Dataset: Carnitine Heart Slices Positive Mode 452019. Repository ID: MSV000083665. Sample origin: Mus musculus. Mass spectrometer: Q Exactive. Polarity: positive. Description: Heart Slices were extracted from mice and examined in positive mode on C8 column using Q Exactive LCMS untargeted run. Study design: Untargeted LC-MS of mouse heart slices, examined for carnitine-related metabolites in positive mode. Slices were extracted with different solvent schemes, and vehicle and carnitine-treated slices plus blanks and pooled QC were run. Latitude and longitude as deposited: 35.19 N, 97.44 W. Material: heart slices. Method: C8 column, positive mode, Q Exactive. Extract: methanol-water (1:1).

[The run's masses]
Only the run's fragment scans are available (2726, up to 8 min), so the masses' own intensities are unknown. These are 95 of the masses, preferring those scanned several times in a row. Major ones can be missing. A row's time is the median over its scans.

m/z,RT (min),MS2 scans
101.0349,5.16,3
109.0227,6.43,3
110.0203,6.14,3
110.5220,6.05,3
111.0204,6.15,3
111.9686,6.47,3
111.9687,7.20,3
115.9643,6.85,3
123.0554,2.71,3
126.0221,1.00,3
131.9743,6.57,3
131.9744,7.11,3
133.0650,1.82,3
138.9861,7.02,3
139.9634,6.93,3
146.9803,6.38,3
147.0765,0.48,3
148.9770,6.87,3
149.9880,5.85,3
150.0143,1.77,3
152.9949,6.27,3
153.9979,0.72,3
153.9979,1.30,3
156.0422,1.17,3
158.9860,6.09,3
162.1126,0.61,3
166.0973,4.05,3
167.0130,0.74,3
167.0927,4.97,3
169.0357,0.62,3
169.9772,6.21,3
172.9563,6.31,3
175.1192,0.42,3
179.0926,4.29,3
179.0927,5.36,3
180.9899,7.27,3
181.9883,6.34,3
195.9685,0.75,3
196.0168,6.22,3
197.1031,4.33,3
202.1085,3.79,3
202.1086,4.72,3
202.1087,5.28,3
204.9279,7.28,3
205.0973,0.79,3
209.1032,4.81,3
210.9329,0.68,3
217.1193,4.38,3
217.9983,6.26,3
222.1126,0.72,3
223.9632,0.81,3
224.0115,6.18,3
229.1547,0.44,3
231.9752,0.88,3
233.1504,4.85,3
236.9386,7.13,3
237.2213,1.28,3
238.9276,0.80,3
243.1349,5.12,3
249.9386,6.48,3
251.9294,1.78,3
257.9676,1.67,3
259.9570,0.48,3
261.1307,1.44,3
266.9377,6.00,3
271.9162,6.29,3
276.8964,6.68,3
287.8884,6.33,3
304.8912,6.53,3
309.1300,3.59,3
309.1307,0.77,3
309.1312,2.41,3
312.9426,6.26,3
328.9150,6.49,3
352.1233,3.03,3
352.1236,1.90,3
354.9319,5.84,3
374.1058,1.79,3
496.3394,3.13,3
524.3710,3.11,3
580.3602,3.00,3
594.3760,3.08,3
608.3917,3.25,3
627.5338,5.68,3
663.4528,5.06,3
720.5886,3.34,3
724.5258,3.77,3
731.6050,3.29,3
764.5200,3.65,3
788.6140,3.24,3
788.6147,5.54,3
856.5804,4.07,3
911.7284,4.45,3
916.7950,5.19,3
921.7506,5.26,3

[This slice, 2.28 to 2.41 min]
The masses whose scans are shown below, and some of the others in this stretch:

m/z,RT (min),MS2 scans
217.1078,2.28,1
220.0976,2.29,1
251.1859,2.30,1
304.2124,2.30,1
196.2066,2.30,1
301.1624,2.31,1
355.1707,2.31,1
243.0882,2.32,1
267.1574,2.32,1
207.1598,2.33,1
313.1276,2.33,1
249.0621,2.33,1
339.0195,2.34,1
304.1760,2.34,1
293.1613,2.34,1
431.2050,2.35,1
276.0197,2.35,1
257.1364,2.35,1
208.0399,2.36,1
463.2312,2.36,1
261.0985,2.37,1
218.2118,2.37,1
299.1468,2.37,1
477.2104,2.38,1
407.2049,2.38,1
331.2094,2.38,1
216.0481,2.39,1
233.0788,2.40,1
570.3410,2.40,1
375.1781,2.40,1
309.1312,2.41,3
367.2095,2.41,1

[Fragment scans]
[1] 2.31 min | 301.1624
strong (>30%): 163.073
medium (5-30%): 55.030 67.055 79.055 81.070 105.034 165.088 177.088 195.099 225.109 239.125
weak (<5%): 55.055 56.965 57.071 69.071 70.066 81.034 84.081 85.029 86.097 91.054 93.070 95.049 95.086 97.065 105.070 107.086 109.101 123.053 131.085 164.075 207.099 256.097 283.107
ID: C11H21N6O4+; most likely C11H20N6O4 as [M+H]+. No structure assigned. A better scan would help confirm this.
Peaks: 55.030 = C2H3N2+; 55.055 = C4H7+; 67.055 = C5H7+; 69.071 = C5H9+; 79.055 = C6H7+; 81.070 = C6H9+; 95.049 = C6H7O+; 95.086 = C7H11+; 105.034 = C7H5O+; 177.088 = C6H13N2O4+; 195.099 = C7H11N6O+; 225.109 = C8H13N6O2+; 239.125 = C9H15N6O2+
Chance of each structure: COCNc1nc(N(CO)COC)nc(N(CO)COC)n1 as [M+H-H2O]+, p=0.15; COCNc1nc(NC(C)=O)nc(N(COC)COC)n1 as [M+H]+, p=0.06; COCN(CO)c1nc(NCO)nc(N(COC)COC)n1 as [M+H-H2O]+, p=0.05; COCNc1nc(N(C)COC)nc(N(C=O)COC)n1 as [M+H]+, p=0.03; other, p=0.71

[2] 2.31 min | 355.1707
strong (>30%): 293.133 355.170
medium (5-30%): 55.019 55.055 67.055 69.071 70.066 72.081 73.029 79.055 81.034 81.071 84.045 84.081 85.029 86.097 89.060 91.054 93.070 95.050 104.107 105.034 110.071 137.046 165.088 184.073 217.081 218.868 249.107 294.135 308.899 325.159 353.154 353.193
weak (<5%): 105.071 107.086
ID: Fragments with one fitting formula: 110.071 C5H8N3+, 104.107 C5H14NO+, 95.050 C6H7O+, 93.070 C7H9+, 91.054 C7H7+, 89.060 C4H9O2+, 86.097 C5H12N+, 85.029 C4H5O2+, 84.081 C5H10N+, 84.045 C4H6NO+, 81.071 C6H9+, 81.034 C5H5O+, 79.055 C6H7+, 73.029 C3H5O2+, 72.081 C4H10N+, 70.066 C4H8N+, 69.071 C5H9+, 67.055 C5H7+, 55.055 C4H7+, 55.019 C3H3O+. No formula scored well. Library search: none.

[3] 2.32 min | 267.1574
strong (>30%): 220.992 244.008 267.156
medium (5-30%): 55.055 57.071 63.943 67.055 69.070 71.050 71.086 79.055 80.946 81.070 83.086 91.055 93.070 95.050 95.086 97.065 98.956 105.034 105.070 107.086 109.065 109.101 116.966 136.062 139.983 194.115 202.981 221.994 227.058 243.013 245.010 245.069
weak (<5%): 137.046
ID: Tentative composition C13H24NaO4+. A better scan would help confirm this.

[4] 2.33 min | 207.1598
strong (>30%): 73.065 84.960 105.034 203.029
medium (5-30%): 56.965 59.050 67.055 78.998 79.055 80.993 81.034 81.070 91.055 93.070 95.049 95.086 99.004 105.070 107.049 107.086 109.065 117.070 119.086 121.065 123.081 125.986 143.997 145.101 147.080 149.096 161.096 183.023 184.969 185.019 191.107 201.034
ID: C10H23O4+; most likely C10H22O4 as [M+H]+. No structure assigned.

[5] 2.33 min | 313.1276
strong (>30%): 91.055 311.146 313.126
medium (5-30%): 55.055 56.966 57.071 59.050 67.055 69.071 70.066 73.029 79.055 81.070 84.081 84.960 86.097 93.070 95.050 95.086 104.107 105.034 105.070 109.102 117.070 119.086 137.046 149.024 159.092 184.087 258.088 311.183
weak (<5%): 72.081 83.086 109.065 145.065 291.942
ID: Fragments with one fitting formula: 159.092 C10H11N2+, 119.086 C9H11+, 117.070 C9H9+, 109.102 C8H13+, 109.065 C7H9O+, 105.070 C8H9+, 104.107 C5H14NO+, 95.086 C7H11+, 95.050 C6H7O+, 93.070 C7H9+, 91.055 C7H7+, 86.097 C5H12N+, 84.081 C5H10N+, 83.086 C6H11+, 81.070 C6H9+, 79.055 C6H7+, 73.029 C3H5O2+, 72.081 C4H10N+, 70.066 C4H8N+, 69.071 C5H9+, 67.055 C5H7+, 59.050 C3H7O+, 57.071 C4H9+, 55.055 C4H7+. No formula scored well. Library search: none.

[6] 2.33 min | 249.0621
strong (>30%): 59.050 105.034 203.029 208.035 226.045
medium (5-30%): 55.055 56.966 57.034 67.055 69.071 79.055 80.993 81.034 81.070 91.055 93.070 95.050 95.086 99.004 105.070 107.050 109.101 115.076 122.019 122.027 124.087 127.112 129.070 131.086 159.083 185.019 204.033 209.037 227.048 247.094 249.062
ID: Fragments with one fitting formula: 129.070 C10H9+, 115.076 C6H11O2+, 107.050 C7H7O+, 95.086 C7H11+, 95.050 C6H7O+, 93.070 C7H9+, 91.055 C7H7+, 81.070 C6H9+, 81.034 C5H5O+, 79.055 C6H7+, 59.050 C3H7O+, 57.034 C3H5O+, 55.055 C4H7+. No formula scored well. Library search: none.

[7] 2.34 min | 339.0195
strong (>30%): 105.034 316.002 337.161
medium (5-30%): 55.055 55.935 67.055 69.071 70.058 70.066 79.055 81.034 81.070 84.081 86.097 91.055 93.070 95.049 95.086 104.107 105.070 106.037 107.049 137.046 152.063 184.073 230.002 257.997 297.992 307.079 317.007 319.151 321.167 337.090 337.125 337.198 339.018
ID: Fragments with one fitting formula: 107.049 C7H7O+, 105.070 C8H9+, 104.107 C5H14NO+, 95.086 C7H11+, 95.049 C6H7O+, 93.070 C7H9+, 91.055 C7H7+, 86.097 C5H12N+, 84.081 C5H10N+, 81.070 C6H9+, 81.034 C5H5O+, 79.055 C6H7+, 70.066 C4H8N+, 69.071 C5H9+, 67.055 C5H7+, 55.055 C4H7+. No formula scored well. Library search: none.

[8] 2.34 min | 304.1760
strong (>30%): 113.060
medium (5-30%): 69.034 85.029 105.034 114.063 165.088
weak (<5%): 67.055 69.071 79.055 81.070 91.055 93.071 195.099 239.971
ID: Likely C=C(C)C(=O)OCCOCCOCCOC(=O)C(=C)C (C14H22O6, [M+NH4]+). Class: Carboxylic acids and derivatives.
Peaks: 69.034 = C4H5O+ (piece *C(=O)C(=C)C); 81.070 = C6H9+; 85.029 = C4H5O2+ (piece *OC(=O)C(=C)C); 105.034 = C7H5O+; 113.060 = C6H9O2+ (piece *CCOC(=O)C(=C)C)
Chance of each structure for C14H22O6 [M+NH4]+: C=C(C)C(=O)OCCOCCOCCOC(=O)C(=C)C, p=0.71; other, p=0.29

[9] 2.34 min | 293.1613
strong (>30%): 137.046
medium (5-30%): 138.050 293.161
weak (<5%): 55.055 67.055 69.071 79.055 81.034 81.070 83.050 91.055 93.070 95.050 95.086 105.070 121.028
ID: Ranked ion formulas (unconfirmed): C14H29O2S2+, score 0.20. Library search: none.

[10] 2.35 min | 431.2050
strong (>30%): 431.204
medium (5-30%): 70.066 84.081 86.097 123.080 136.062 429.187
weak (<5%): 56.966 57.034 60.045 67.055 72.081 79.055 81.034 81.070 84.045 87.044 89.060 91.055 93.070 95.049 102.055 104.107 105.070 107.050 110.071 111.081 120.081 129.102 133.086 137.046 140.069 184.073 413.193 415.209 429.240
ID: Fragments with one fitting formula: 137.046 C5H5N4O+, 120.081 C8H10N+, 111.081 C7H11O+, 110.071 C5H8N3+, 107.050 C7H7O+, 105.070 C8H9+, 104.107 C5H14NO+, 102.055 C4H8NO2+, 95.049 C6H7O+, 93.070 C7H9+, 91.055 C7H7+, 89.060 C4H9O2+, 87.044 C4H7O2+, 86.097 C5H12N+, 84.081 C5H10N+, 84.045 C4H6NO+, 81.070 C6H9+, 81.034 C5H5O+, 79.055 C6H7+, 72.081 C4H10N+, 70.066 C4H8N+, 67.055 C5H7+, 60.045 C2H6NO+, 57.034 C3H5O+. No formula scored well. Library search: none.

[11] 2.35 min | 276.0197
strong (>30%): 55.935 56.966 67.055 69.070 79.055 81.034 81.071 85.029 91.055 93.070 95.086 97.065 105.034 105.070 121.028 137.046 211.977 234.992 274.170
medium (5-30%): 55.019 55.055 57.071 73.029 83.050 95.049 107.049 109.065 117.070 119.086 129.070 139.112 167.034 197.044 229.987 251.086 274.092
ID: Fragments with one fitting formula: 93.070 C7H9+, 85.029 C4H5O2+, 83.050 C5H7O+, 81.071 C6H9+, 81.034 C5H5O+, 79.055 C6H7+, 73.029 C3H5O2+, 69.070 C5H9+, 67.055 C5H7+, 57.071 C4H9+, 55.055 C4H7+, 55.019 C3H3O+. No formula scored well. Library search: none.

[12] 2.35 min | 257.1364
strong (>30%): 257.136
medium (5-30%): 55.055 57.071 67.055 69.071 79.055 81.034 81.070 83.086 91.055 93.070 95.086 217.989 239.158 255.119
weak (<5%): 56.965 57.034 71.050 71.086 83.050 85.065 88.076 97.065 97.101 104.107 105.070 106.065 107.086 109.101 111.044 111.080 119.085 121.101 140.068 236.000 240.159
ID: Fragments with one fitting formula: 121.101 C9H13+, 119.085 C9H11+, 107.086 C8H11+, 106.065 C7H8N+, 105.070 C8H9+, 104.107 C5H14NO+, 97.101 C7H13+, 95.086 C7H11+, 93.070 C7H9+, 91.055 C7H7+, 88.076 C4H10NO+, 85.065 C5H9O+, 83.086 C6H11+, 81.070 C6H9+, 79.055 C6H7+, 71.086 C5H11+, 71.050 C4H7O+, 69.071 C5H9+, 67.055 C5H7+, 57.071 C4H9+, 57.034 C3H5O+, 55.055 C4H7+. No formula scored well. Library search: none.

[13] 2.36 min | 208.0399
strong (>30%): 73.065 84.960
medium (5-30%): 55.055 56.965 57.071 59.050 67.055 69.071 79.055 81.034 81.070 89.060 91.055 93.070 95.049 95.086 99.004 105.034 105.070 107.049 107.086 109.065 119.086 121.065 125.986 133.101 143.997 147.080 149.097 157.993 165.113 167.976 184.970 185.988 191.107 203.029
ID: Fragments with one fitting formula: 89.060 C4H9O2+, 73.065 C4H9O+, 59.050 C3H7O+, 57.071 C4H9+, 55.055 C4H7+. No formula scored well. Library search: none.

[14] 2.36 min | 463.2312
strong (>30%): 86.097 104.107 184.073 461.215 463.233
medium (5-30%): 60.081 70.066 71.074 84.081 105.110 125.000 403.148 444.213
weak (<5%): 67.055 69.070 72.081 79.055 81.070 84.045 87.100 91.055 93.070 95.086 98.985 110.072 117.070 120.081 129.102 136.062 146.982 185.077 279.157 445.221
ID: Fragments with one fitting formula: 104.107 C5H14NO+, 86.097 C5H12N+, 84.081 C5H10N+, 70.066 C4H8N+, 60.081 C3H10N+. No formula scored well. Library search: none.

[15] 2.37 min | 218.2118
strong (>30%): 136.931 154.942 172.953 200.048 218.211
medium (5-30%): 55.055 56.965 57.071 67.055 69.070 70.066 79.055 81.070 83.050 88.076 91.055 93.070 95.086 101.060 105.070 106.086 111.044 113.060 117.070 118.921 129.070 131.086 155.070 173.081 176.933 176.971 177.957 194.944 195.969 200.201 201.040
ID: Tentative composition C12H28NO2+. Much of the strong signal is not assigned to this ion.

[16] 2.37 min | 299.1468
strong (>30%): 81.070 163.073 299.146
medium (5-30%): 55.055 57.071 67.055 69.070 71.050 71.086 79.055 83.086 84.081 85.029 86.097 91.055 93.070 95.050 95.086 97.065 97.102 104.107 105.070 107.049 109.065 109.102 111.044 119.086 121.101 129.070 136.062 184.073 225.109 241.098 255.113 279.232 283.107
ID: Fragments with one fitting formula: 129.070 C10H9+, 121.101 C9H13+, 119.086 C9H11+, 109.102 C8H13+, 107.049 C7H7O+, 105.070 C8H9+, 104.107 C5H14NO+, 97.102 C7H13+, 97.065 C6H9O+, 95.086 C7H11+, 95.050 C6H7O+, 93.070 C7H9+, 91.055 C7H7+, 86.097 C5H12N+, 85.029 C4H5O2+, 84.081 C5H10N+, 83.086 C6H11+, 81.070 C6H9+, 79.055 C6H7+, 71.086 C5H11+, 71.050 C4H7O+, 69.070 C5H9+, 67.055 C5H7+, 57.071 C4H9+, 55.055 C4H7+. No formula scored well. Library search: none.

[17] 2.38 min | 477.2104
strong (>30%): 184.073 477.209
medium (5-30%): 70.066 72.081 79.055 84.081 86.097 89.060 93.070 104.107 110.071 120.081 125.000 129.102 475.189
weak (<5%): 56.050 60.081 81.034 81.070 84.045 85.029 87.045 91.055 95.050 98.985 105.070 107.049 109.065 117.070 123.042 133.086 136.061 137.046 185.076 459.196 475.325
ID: Fragments with one fitting formula: 120.081 C8H10N+, 117.070 C9H9+, 110.071 C5H8N3+, 104.107 C5H14NO+, 93.070 C7H9+, 91.055 C7H7+, 89.060 C4H9O2+, 86.097 C5H12N+, 84.081 C5H10N+, 84.045 C4H6NO+, 79.055 C6H7+, 72.081 C4H10N+, 70.066 C4H8N+, 60.081 C3H10N+. No formula scored well. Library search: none.

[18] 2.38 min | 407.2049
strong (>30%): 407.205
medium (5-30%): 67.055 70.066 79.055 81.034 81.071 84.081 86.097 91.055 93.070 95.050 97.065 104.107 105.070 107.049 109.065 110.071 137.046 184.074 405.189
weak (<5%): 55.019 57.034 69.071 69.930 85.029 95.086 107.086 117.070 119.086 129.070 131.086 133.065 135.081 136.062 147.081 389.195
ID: Fragments with one fitting formula: 137.046 C5H5N4O+, 136.062 C5H6N5+, 135.081 C9H11O+, 131.086 C10H11+, 129.070 C10H9+, 119.086 C9H11+, 117.070 C9H9+, 110.071 C5H8N3+, 107.086 C8H11+, 107.049 C7H7O+, 105.070 C8H9+, 104.107 C5H14NO+, 97.065 C6H9O+, 95.086 C7H11+, 95.050 C6H7O+, 93.070 C7H9+, 91.055 C7H7+, 86.097 C5H12N+, 85.029 C4H5O2+, 84.081 C5H10N+, 81.071 C6H9+, 81.034 C5H5O+, 79.055 C6H7+, 70.066 C4H8N+, 69.071 C5H9+, 67.055 C5H7+, 57.034 C3H5O+, 55.019 C3H3O+. No formula scored well. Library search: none.

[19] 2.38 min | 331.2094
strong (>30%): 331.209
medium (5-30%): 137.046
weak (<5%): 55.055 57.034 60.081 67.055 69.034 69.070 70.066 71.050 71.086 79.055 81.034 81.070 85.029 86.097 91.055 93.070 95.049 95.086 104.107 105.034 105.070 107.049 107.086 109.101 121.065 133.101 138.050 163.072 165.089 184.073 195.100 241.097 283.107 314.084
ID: Tentatively PPG (5), CC(O)COC(C)COC(C)COC(C)COC(C)CO or a related isomer (C15H32O6, [M+Na]+). This ion alone may not settle the call.
Peaks: 55.055 = C4H7+; 67.055 = C5H7+; 69.070 = C5H9+; 79.055 = C6H7+; 81.034 = C5H5O+; 81.070 = C6H9+; 85.029 = C4H5O2+; 91.055 = C7H7+; 93.070 = C7H9+; 95.049 = C6H7O+; 95.086 = C7H11+; 105.070 = C8H9+; 107.049 = C7H7O+; 109.101 = C8H13+; 137.046 = C4H9O5+; 331.209 = C15H32NaO6+ (precursor)

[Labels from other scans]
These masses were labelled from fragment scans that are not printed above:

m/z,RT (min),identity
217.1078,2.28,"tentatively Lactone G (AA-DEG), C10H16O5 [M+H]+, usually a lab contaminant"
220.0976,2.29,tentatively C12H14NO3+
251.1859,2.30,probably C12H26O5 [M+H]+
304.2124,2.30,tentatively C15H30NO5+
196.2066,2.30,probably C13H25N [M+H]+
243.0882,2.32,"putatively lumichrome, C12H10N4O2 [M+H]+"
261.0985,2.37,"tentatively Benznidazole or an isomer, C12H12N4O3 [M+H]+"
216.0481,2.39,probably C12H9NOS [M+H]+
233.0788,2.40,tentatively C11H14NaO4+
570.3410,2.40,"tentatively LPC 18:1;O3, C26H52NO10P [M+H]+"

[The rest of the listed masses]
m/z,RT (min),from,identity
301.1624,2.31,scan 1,probably C11H20N6O4 [M+H]+
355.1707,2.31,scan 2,no label
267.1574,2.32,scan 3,tentatively C13H24NaO4+
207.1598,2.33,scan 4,probably C10H22O4 [M+H]+
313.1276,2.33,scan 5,no label
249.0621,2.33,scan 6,no label
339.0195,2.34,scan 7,no label
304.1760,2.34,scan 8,"likely C=C(C)C(=O)OCCOCCOCCOC(=O)C(=C)C, C14H22O6 [M+NH4]+, usually a lab contaminant"
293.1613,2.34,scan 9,no label
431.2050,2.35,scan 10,no label
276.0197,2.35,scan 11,no label
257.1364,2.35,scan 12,no label
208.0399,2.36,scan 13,no label
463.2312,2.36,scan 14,no label
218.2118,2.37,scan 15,tentatively C12H28NO2+ (the spectrum may be mixed)
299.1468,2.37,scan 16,no label
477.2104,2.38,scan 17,no label
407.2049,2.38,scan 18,no label
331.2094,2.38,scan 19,"tentatively PPG (5) or an isomer, C15H32O6 [M+Na]+, usually a lab contaminant"
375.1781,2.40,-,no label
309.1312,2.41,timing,"probably [M+Na]+ of the molecule that gives 304.1760 (likely C=C(C)C(=O)OCCOCCOCCOC(=O)C(=C)C), usually a lab contaminant"
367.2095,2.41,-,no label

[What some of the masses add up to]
- At 2.34 min, 2 masses probably come from one molecule, likely C=C(C)C(=O)OCCOCCOCCOC(=O)C(=C)C (C14H22O6), usually a lab contaminant: 304.1760 [M+NH4]+ and 309.1312 [M+Na]+.